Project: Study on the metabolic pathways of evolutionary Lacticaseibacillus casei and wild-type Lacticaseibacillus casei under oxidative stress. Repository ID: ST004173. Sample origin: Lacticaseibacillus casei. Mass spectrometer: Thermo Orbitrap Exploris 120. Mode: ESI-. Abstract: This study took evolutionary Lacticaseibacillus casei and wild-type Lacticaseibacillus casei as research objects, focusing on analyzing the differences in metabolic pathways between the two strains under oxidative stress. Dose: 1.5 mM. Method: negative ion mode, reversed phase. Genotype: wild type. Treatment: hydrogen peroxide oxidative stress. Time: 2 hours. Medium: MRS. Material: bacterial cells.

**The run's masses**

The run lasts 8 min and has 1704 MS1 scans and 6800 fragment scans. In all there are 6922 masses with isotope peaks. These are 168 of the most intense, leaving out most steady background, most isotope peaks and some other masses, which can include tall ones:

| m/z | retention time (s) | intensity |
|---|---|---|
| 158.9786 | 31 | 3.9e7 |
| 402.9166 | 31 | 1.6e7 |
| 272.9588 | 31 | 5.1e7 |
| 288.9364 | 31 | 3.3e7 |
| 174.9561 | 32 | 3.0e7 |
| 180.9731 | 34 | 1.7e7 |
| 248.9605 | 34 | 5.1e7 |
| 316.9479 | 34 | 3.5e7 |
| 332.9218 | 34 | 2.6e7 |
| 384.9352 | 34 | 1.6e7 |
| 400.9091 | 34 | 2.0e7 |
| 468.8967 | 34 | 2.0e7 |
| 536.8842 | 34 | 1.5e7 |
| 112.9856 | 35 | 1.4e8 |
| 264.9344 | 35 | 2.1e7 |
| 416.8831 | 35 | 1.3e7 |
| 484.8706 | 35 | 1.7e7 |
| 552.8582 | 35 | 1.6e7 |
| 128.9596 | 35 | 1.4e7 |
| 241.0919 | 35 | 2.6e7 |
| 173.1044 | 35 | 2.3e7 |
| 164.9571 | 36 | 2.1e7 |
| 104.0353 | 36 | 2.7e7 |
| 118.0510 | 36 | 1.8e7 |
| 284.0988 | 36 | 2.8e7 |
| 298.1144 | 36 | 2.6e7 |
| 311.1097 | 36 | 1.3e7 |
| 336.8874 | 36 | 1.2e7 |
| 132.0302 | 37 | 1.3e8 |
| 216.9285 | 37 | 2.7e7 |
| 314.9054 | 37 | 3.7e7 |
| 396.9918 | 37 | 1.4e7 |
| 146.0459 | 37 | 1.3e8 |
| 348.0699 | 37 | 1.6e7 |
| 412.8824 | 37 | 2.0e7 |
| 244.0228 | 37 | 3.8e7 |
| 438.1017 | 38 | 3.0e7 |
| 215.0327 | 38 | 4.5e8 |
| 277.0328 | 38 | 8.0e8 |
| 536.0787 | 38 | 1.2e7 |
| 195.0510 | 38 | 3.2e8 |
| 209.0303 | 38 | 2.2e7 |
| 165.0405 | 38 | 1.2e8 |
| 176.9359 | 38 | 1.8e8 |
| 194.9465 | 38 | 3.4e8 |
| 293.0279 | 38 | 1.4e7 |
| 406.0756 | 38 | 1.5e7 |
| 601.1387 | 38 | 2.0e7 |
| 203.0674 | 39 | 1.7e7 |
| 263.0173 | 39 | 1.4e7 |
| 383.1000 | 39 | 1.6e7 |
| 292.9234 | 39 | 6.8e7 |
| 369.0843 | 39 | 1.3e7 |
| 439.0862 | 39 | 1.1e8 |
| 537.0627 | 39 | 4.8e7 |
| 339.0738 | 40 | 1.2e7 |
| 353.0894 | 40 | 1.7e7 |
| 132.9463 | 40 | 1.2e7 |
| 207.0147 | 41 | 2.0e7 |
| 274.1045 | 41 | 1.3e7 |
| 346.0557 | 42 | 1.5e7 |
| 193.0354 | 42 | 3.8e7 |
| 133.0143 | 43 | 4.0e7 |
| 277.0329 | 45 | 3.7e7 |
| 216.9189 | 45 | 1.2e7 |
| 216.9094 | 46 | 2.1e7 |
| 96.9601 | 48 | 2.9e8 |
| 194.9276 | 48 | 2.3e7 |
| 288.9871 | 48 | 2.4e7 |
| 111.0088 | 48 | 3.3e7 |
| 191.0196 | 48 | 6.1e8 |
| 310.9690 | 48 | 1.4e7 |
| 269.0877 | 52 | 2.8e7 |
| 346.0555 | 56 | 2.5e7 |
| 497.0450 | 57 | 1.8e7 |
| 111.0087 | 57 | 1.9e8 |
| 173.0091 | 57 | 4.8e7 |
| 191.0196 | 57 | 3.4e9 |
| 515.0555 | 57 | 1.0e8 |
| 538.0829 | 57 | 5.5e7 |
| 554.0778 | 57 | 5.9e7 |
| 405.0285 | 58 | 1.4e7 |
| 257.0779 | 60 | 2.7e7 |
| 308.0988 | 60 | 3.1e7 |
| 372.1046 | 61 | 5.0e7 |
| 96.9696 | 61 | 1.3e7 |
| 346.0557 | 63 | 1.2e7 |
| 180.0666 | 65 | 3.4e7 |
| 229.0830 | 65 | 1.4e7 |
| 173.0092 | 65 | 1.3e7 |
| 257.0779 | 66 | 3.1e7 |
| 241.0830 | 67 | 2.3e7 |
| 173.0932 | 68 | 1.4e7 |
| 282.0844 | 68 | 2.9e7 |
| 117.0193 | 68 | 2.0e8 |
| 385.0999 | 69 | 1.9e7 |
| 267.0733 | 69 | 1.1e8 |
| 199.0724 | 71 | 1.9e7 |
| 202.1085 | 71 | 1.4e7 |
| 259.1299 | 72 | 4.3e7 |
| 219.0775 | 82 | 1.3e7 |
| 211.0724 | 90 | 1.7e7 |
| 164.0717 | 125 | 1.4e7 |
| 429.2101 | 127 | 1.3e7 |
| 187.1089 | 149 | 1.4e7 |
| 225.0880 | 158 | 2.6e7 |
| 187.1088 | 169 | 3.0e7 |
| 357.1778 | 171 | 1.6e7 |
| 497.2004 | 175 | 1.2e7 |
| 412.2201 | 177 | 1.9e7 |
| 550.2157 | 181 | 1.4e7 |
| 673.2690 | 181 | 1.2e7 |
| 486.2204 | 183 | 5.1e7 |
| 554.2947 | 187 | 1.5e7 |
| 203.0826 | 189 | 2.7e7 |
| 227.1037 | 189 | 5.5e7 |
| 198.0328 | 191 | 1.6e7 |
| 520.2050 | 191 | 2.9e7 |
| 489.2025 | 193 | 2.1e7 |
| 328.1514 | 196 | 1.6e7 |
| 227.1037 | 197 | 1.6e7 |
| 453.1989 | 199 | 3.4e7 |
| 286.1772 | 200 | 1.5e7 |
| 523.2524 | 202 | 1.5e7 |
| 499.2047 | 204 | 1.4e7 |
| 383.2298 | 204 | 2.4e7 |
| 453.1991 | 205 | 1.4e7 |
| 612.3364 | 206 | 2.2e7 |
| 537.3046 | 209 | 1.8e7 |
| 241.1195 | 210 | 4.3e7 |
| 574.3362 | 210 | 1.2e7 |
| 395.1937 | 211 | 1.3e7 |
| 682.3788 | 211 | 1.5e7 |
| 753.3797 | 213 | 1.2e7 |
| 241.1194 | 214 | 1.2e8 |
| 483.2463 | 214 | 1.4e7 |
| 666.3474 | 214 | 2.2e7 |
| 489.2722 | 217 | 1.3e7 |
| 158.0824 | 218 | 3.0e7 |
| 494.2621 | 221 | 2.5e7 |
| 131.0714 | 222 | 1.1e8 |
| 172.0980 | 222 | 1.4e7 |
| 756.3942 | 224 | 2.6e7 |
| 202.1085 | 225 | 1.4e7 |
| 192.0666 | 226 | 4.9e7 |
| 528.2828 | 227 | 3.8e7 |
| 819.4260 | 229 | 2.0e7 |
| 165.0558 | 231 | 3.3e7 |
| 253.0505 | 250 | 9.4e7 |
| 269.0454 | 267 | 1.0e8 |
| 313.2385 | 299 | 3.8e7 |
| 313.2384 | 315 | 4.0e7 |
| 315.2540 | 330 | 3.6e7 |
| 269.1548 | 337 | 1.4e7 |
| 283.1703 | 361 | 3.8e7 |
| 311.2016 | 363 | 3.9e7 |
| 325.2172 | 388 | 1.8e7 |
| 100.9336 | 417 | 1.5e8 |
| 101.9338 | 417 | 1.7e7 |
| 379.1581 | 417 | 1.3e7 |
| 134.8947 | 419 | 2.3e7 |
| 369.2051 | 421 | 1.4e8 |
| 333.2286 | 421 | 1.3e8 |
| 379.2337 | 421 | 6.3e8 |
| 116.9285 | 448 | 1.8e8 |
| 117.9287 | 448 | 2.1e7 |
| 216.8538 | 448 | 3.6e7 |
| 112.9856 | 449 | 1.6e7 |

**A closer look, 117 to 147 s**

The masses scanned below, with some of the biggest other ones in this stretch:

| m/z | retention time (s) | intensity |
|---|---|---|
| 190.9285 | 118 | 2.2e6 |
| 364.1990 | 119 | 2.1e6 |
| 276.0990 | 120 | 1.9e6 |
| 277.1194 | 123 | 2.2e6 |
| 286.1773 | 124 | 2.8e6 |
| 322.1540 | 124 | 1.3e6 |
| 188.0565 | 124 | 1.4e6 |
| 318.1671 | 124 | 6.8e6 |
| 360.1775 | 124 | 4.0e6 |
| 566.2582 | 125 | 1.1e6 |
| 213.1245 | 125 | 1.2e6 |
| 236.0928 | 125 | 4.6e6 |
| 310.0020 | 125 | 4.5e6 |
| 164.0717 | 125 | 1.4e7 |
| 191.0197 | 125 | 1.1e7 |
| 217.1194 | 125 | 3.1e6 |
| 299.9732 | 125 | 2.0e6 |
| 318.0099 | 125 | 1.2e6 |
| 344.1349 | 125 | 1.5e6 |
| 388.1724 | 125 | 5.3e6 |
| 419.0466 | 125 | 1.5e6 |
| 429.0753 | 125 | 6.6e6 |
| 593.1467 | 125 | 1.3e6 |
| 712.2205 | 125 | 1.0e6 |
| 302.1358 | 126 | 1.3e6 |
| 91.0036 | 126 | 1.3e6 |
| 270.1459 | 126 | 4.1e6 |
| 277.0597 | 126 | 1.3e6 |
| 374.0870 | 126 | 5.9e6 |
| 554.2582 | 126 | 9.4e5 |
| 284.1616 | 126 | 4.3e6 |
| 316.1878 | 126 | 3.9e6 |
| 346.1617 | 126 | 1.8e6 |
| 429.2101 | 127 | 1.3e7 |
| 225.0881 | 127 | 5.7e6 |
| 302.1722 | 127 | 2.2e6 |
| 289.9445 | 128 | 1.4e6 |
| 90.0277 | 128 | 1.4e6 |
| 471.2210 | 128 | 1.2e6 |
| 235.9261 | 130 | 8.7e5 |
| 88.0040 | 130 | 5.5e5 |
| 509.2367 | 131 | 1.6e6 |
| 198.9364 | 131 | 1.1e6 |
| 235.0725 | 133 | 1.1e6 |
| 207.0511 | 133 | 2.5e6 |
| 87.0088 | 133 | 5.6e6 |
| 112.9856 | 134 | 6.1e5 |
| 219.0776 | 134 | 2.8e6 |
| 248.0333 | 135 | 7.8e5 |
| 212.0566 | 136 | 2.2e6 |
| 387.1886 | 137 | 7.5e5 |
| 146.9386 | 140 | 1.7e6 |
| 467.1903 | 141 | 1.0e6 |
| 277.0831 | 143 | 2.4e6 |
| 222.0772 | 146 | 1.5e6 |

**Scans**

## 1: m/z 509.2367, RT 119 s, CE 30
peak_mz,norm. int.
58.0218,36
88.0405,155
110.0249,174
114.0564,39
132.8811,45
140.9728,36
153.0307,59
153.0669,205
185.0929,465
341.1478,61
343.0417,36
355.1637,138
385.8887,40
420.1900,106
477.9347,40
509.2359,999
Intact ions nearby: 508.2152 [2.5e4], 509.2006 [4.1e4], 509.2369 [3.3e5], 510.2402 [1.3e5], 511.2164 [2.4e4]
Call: The ion is C22H33N6O8-. (p = 0.99).
Assigned peaks:
88.0405: C3H6NO2-
110.0249: C5H4NO2-
114.0564: C5H8NO2-
153.0307: C6H5N2O3-
153.0669: C7H9N2O2-
185.0929: C8H13N2O3-
341.1478: C16H23NO7-•
355.1637: C17H25NO7-•
509.2359: precursor

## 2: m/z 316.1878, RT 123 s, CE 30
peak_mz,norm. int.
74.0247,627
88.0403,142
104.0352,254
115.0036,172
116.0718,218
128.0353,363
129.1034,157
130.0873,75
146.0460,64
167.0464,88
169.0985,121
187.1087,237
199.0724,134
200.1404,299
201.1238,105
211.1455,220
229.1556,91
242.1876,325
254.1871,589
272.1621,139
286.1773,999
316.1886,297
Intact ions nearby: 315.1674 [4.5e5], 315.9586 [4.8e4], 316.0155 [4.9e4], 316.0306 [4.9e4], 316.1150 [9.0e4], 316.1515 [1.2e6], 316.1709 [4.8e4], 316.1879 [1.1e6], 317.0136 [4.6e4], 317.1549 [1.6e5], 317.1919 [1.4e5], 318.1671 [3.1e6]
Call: Likely formula C14H27N3O5 ([M-H]-, ion C14H26N3O5-). (p = 0.99).
Assigned peaks:
74.0247: C2H4NO2-
88.0403: C3H6NO2-
104.0352: C3H6NO3-
115.0036: C4H3O4-
116.0718: C5H10NO2-
128.0353: C5H6NO3-
129.1034: C6H13N2O-
130.0873: C6H12NO2-
146.0460: C5H8NO4-
167.0464: C7H7N2O3-
169.0985: C8H13N2O2-
187.1087: C8H15N2O3-
199.0724: C8H11N2O4-
200.1404: C9H18N3O2-
201.1238: C9H17N2O3-
211.1455: C11H19N2O2-
229.1556: C11H21N2O3- (loss of C3H5NO2)
242.1876: C12H24N3O2- (loss of C2H2O3)
254.1871: C13H24N3O2- (loss of CH2O3)
272.1621: C12H22N3O4- (loss of C2H4O)
286.1773: C13H24N3O4- (loss of CH2O)
316.1886: precursor

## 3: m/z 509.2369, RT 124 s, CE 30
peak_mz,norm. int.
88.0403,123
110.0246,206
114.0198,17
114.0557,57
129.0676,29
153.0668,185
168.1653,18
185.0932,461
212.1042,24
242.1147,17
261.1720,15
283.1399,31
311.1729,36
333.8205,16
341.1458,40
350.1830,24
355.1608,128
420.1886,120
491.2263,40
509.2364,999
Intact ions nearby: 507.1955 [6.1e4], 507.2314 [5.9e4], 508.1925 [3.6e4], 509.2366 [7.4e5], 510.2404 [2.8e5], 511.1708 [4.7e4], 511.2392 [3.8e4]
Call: The ion is C22H33N6O8-. (p = 0.99).
Assigned peaks:
88.0403: C3H6NO2-
110.0246: C5H4NO2-
114.0557: C5H8NO2-
129.0676: C5H9N2O2-
153.0668: C7H9N2O2-
185.0932: C8H13N2O3-
212.1042: C9H14N3O3-
283.1399: C11H23O8-
311.1729: C14H23N4O4-
341.1458: C14H21N4O6-
420.1886: C19H26N5O6- (loss of C3H7NO2)
491.2263: C22H31N6O7- (loss of H2O)
509.2364: precursor

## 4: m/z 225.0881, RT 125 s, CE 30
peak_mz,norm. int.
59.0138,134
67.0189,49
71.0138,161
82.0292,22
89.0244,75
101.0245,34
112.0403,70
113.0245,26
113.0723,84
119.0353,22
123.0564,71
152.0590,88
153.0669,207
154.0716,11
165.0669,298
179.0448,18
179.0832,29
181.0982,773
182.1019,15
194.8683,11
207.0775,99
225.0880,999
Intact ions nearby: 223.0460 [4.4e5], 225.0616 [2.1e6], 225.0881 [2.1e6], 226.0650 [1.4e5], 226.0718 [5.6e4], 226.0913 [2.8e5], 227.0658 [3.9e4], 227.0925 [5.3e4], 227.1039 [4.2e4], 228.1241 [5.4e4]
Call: The ion is C10H13N2O4-. (p = 1.00). Likely class: Carboxylic acids and derivatives.
Assigned peaks:
59.0138: C2H3O2-
67.0189: C4H3O-
71.0138: C3H3O2-
89.0244: C3H5O3-
101.0245: C4H5O3-
112.0403: C5H6NO2-
113.0723: C5H9N2O-
123.0564: C6H7N2O-
152.0590: C7H8N2O2-•
153.0669: C7H9N2O2- (loss of C3H4O2)
165.0669: C8H9N2O2- (loss of C2H4O2)
181.0982: C9H13N2O2- (loss of CO2)
207.0775: C10H11N2O3- (loss of H2O)
225.0880: precursor

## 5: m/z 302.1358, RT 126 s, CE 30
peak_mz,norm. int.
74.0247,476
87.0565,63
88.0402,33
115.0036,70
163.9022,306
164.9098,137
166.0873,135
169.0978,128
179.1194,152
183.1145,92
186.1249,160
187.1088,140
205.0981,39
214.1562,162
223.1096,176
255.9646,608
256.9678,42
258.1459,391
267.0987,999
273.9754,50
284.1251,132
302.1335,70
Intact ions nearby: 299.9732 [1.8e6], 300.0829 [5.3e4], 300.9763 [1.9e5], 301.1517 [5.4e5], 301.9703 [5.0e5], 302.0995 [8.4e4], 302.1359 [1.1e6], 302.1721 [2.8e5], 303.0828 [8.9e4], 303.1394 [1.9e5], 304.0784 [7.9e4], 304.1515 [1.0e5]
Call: Likely formula C12H21N3O6 ([M-H]-, ion C12H20N3O6-). (p = 1.00).
Assigned peaks:
74.0247: C2H4NO2-
87.0565: C3H7N2O-
115.0036: C4H3O4-
166.0873: C9H12NO2-
169.0978: C8H13N2O2-
179.1194: C10H15N2O-
183.1145: C9H15N2O2-
186.1249: C8H16N3O2-
187.1088: C8H15N2O3-
214.1562: C10H20N3O2- (loss of C2O4)
223.1096: C11H15N2O3- (loss of CH5NO3)
258.1459: C11H20N3O4- (loss of CO2)
267.0987: C12H15N2O5- (loss of H2O + NH3)
284.1251: C12H18N3O5- (loss of H2O)
302.1335: precursor

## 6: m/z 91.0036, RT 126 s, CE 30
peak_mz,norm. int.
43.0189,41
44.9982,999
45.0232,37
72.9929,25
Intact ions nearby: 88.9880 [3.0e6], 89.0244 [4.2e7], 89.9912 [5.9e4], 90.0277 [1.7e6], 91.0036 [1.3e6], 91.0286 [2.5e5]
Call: The ion is C2H3O4-. A better scan would help confirm this. (p = 0.95).
Assigned peaks:
44.9982: CHO2- (loss of CH2O2)

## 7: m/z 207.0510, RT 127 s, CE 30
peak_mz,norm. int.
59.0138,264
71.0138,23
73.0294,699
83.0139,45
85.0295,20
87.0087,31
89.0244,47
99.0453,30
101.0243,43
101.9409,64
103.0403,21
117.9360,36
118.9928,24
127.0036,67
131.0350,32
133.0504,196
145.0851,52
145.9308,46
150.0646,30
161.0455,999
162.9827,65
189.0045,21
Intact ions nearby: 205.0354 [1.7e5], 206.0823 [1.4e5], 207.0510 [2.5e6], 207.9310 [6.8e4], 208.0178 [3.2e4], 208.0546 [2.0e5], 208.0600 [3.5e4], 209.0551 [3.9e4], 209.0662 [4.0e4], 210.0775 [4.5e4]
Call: The ion is C7H11O7-. (p = 1.00).
Assigned peaks:
59.0138: C2H3O2-
73.0294: C3H5O2-
83.0139: C4H3O2-
89.0244: C3H5O3-
101.0243: C4H5O3-
127.0036: C5H3O4-
133.0504: C5H9O4- (loss of C2H2O3)
161.0455: C6H9O5- (loss of CH2O2)

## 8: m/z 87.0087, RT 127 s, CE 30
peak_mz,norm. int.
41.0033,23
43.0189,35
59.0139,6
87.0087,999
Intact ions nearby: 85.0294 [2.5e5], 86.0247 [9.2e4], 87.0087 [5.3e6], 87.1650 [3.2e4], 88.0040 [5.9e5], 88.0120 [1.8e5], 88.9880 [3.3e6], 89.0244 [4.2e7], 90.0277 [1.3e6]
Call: The ion is C3H3O3-. (p = 1.00).
Assigned peaks:
41.0033: C2HO- (loss of CH2O2)
43.0189: C2H3O- (loss of CO2)
59.0139: C2H3O2- (loss of CO)
87.0087: precursor

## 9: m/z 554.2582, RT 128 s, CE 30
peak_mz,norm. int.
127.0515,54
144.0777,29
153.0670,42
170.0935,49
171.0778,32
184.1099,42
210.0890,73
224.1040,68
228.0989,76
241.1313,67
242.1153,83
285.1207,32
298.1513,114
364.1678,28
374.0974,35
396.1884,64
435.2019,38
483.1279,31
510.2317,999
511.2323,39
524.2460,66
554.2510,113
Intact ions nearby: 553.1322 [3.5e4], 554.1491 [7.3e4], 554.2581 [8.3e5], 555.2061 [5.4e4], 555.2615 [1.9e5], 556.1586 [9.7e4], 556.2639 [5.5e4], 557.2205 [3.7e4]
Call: Likely formula C23H37N7O9 ([M-H]-, ion C23H36N7O9-). (p = 0.96).
Assigned peaks:
127.0515: C5H7N2O2-
153.0670: C7H9N2O2-
170.0935: C7H12N3O2-
184.1099: C8H14N3O2-
210.0890: C9H12N3O3-
224.1040: C10H14N3O3-
228.0989: C9H14N3O4-
241.1313: C10H17N4O3-
396.1884: C17H26N5O6-
510.2317: C21H32N7O8- (loss of C2H4O)
524.2460: C22H34N7O8- (loss of CH2O)

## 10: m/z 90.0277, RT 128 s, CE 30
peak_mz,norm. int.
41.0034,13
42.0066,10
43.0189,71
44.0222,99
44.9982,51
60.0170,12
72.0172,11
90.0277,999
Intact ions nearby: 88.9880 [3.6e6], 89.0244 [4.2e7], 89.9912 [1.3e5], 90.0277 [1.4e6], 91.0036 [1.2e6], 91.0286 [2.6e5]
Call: The ion is C3H5O3-. The selected precursor is its M+1 isotope peak. (p = 0.98)

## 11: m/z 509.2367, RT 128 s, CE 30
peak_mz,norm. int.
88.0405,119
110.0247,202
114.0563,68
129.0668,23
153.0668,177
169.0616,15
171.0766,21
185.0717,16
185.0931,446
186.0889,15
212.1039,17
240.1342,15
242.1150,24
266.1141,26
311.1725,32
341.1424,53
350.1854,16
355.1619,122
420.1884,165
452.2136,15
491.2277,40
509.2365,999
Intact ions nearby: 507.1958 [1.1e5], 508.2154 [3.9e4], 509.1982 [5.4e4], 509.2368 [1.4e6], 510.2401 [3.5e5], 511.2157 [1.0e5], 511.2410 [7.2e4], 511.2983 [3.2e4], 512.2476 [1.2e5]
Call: The ion is C22H33N6O8-. (p = 0.99).
Assigned peaks:
88.0405: C3H6NO2-
110.0247: C5H4NO2-
114.0563: C5H8NO2-
129.0668: C5H9N2O2-
153.0668: C7H9N2O2-
171.0766: C7H11N2O3-
185.0931: C8H13N2O3-
242.1150: C10H16N3O4-
266.1141: C12H16N3O4-
311.1725: C14H23N4O4-
341.1424: C9H21N6O8-
355.1619: C15H23N4O6-
420.1884: C19H26N5O6- (loss of C3H7NO2)
509.2365: precursor

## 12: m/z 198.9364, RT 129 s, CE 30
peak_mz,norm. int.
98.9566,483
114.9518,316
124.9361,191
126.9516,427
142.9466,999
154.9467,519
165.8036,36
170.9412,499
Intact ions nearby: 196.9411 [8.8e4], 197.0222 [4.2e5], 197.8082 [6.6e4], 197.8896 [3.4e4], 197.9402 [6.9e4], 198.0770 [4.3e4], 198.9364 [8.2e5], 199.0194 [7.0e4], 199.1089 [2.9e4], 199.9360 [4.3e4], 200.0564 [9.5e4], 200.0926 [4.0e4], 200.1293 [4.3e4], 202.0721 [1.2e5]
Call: Reads as inorganic or metal-containing ion. (p = 0.80)

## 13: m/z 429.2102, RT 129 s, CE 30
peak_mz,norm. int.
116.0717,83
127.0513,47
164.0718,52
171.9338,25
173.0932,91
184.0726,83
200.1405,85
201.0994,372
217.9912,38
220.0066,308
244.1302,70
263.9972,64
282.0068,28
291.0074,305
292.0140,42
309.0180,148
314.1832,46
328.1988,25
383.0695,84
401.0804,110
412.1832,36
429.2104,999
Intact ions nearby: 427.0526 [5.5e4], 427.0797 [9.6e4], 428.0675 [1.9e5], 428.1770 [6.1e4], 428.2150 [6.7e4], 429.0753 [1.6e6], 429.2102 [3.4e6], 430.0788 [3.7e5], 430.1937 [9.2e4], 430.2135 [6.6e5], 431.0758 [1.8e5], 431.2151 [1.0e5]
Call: Likely formula C17H30N6O7 ([M-H]-, ion C17H29N6O7-).

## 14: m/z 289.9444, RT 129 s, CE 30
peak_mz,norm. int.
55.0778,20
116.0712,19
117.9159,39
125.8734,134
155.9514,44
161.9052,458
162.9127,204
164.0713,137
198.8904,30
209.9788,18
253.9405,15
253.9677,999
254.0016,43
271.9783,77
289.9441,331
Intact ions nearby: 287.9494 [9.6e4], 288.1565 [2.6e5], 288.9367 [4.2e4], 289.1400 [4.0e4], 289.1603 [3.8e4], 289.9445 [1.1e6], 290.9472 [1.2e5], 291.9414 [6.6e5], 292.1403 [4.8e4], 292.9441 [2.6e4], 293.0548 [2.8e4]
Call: Reads as inorganic or metal-containing ion. (p = 0.80)

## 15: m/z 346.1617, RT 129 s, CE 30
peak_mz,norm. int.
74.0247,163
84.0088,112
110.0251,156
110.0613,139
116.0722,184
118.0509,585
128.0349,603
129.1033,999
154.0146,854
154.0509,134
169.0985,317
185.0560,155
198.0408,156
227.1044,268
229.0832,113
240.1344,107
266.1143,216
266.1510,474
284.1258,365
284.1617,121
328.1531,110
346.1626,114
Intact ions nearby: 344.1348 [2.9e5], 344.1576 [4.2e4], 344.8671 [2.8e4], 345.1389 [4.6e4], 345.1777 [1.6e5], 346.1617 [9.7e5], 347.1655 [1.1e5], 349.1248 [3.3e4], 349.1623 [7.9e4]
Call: Likely formula C14H25N3O7 ([M-H]-, ion C14H24N3O7-). (p = 1.00).
Structure candidates for C14H25N3O7 [M-H]-, most likely first:
Leu-Asp-Thr, CC(C)CC(N)C(=O)NC(CC(=O)O)C(=O)NC(C(=O)O)C(C)O, p=8%
Ile-Asp-Thr, CCC(C)C(N)C(=O)NC(CC(=O)O)C(=O)NC(C(=O)O)C(C)O, p=7%
something else, p=85%
Assigned peaks:
74.0247: C2H4NO2-
84.0088: C3H2NO2-
110.0251: C5H4NO2-
110.0613: C6H8NO-
116.0722: C5H10NO2-
118.0509: C4H8NO3-
128.0349: C5H6NO3-
129.1033: C6H13N2O-
154.0146: C6H4NO4-
154.0509: C7H8NO3-
169.0985: C8H13N2O2-
185.0560: C7H9N2O4-
198.0408: C8H8NO5-
227.1044: C10H15N2O4-
229.0832: C9H13N2O5-
240.1344: C11H18N3O3-
266.1143: C12H16N3O4-
266.1510: C13H20N3O3- (loss of CH4O4)
284.1258: C12H18N3O5- (loss of C2H6O2)
284.1617: C13H22N3O4- (loss of CH2O3)
346.1626: precursor

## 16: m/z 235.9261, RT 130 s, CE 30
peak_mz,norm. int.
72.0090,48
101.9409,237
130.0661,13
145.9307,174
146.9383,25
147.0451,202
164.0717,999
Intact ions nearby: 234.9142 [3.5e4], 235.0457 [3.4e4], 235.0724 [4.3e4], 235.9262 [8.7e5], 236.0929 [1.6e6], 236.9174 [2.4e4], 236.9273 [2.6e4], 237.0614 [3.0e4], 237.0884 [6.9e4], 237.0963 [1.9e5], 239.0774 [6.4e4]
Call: Reads as inorganic or metal-containing ion. (p = 0.80) The spectrum may be mixed.

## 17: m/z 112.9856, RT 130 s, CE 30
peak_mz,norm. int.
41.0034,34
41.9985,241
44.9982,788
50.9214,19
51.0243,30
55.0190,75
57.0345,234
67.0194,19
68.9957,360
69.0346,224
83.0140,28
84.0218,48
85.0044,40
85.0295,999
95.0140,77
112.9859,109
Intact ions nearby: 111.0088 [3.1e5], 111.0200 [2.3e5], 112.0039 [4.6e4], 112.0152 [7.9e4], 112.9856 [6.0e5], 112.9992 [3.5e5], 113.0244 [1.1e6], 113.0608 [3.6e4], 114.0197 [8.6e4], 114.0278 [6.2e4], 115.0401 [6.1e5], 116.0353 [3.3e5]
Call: The ion is C2F3O2-. Some main peaks are unassigned, so the spectrum may be mixed. The spectrum may be mixed.

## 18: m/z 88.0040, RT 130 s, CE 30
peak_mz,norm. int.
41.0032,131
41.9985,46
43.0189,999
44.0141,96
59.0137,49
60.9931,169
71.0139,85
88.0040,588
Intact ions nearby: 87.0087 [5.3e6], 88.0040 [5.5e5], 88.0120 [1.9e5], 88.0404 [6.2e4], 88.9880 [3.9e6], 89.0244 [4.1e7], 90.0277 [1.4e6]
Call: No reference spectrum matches. No confident formula. Losses from the precursor: HCN to 60.9931. By mass alone: 41.0032 C2HO-.

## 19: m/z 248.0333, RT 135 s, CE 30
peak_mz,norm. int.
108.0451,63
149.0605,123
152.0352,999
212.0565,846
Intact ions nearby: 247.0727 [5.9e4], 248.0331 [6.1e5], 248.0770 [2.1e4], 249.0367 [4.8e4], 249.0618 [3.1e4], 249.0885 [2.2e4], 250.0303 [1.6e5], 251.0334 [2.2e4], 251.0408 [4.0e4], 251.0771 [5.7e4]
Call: The ion is C9H11ClNO5-. (p = 1.00).
Assigned peaks:
108.0451: C6H6NO-
149.0605: C9H9O2- (loss of H2ClNO3)
152.0352: C7H6NO3- (loss of C2H5ClO2)
212.0565: C9H10NO5- (loss of HCl)

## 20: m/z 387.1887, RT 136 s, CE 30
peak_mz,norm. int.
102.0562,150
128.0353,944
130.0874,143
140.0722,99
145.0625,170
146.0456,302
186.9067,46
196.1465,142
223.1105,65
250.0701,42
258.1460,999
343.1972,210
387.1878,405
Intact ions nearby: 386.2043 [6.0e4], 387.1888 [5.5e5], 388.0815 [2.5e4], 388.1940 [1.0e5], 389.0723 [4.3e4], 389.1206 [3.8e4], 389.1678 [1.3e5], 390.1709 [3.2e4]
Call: The ion is C16H27N4O7-. (p = 1.00). Likely class: Polypeptides.
Assigned peaks:
102.0562: C4H8NO2-
128.0353: C5H6NO3-
130.0874: C6H12NO2-
140.0722: C7H10NO2-
145.0625: C5H9N2O3-
146.0456: C5H8NO4-
258.1460: C11H20N3O4-
387.1878: precursor

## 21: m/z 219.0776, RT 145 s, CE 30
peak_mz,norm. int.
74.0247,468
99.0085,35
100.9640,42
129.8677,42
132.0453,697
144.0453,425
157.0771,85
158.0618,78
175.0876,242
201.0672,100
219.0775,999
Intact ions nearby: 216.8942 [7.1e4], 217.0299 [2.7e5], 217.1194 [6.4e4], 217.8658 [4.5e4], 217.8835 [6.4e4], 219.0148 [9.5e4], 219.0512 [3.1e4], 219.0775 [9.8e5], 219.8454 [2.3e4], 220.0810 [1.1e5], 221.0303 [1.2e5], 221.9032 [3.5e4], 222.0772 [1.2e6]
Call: The ion is C11H11N2O3-. (p = 1.00). Likely class: Indoles and derivatives.
Assigned peaks:
74.0247: C2H4NO2-
99.0085: C4H3O3-
132.0453: C8H6NO- (loss of C3H5NO2)
144.0453: C9H6NO- (loss of C2H5NO2)
157.0771: C10H9N2- (loss of CH2O3)
158.0618: C10H8NO- (loss of CH3NO2)
175.0876: C10H11N2O- (loss of CO2)
201.0672: C11H9N2O2- (loss of H2O)
219.0775: precursor

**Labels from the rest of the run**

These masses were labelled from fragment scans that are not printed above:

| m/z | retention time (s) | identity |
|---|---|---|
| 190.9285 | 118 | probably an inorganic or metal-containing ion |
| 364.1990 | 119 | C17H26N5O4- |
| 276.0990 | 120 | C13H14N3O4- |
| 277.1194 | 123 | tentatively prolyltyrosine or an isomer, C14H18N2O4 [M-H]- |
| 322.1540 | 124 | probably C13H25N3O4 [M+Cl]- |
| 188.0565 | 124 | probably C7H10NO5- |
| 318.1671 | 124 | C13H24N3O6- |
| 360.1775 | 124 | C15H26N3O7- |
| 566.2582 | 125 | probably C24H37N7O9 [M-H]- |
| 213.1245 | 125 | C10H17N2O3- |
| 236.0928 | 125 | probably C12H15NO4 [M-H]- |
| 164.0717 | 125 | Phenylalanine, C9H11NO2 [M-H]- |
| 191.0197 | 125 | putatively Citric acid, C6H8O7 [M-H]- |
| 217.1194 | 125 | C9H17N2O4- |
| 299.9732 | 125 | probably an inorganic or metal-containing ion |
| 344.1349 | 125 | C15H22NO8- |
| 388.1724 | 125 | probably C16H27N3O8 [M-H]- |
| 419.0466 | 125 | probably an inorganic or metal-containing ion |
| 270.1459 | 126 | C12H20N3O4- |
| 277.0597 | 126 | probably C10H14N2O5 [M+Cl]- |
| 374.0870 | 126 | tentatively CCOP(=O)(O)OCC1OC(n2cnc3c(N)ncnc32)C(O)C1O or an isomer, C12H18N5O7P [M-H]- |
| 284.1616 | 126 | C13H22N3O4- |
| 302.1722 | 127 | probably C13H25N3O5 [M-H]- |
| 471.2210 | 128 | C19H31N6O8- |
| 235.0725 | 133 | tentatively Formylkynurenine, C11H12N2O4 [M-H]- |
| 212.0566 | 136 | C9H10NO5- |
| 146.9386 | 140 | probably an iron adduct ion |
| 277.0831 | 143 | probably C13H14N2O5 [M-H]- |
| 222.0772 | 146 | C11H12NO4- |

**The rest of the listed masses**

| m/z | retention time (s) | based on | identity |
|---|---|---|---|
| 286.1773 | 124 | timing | probably [M-H]- of the molecule that gives 322.1540 (C13H25N3O4) |
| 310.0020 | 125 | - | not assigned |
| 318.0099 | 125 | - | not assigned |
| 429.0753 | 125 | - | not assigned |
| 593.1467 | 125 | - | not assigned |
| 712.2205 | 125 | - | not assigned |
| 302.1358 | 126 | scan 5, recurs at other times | probably C12H21N3O6 [M-H]- (perhaps background, or a peak's tail) |
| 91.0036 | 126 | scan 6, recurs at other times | probably C2H3O4- (perhaps background, or a peak's tail) |
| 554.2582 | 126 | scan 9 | probably C23H37N7O9 [M-H]- |
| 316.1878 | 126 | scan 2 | probably C14H27N3O5 [M-H]- |
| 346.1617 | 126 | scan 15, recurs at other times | probably C14H25N3O7 [M-H]- (perhaps background, or a peak's tail) |
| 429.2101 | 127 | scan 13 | probably C17H30N6O7 [M-H]- |
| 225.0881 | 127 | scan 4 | C10H13N2O4- |
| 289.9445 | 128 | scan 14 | probably an inorganic or metal-containing ion |
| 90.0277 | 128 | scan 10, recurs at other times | perhaps an isotope peak of C3H5O3- (perhaps background, or a peak's tail) |
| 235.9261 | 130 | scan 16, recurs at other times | probably an inorganic or metal-containing ion (perhaps background, or a peak's tail) |
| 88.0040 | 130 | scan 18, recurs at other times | not assigned (perhaps background, or a peak's tail) |
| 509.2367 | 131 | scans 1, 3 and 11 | C22H33N6O8- |
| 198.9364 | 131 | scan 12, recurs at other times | probably an inorganic or metal-containing ion (perhaps background, or a peak's tail) |
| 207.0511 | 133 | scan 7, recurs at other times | C7H11O7- (perhaps background, or a peak's tail) |
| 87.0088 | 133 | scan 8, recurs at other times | C3H3O3- (perhaps background, or a peak's tail) |
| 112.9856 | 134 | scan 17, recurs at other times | probably C2F3O2- (the spectrum may be mixed) (perhaps background, or a peak's tail) |
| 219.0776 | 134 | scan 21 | C11H11N2O3- |
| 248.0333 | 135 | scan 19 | C9H11ClNO5- |
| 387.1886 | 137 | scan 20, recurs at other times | C16H27N4O7- (perhaps background, or a peak's tail) |
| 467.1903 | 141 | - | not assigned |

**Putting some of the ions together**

- At 124 s, 2 masses probably come from one molecule, C13H25N3O4: 322.1540 [M+Cl]- and 286.1773 [M-H]-.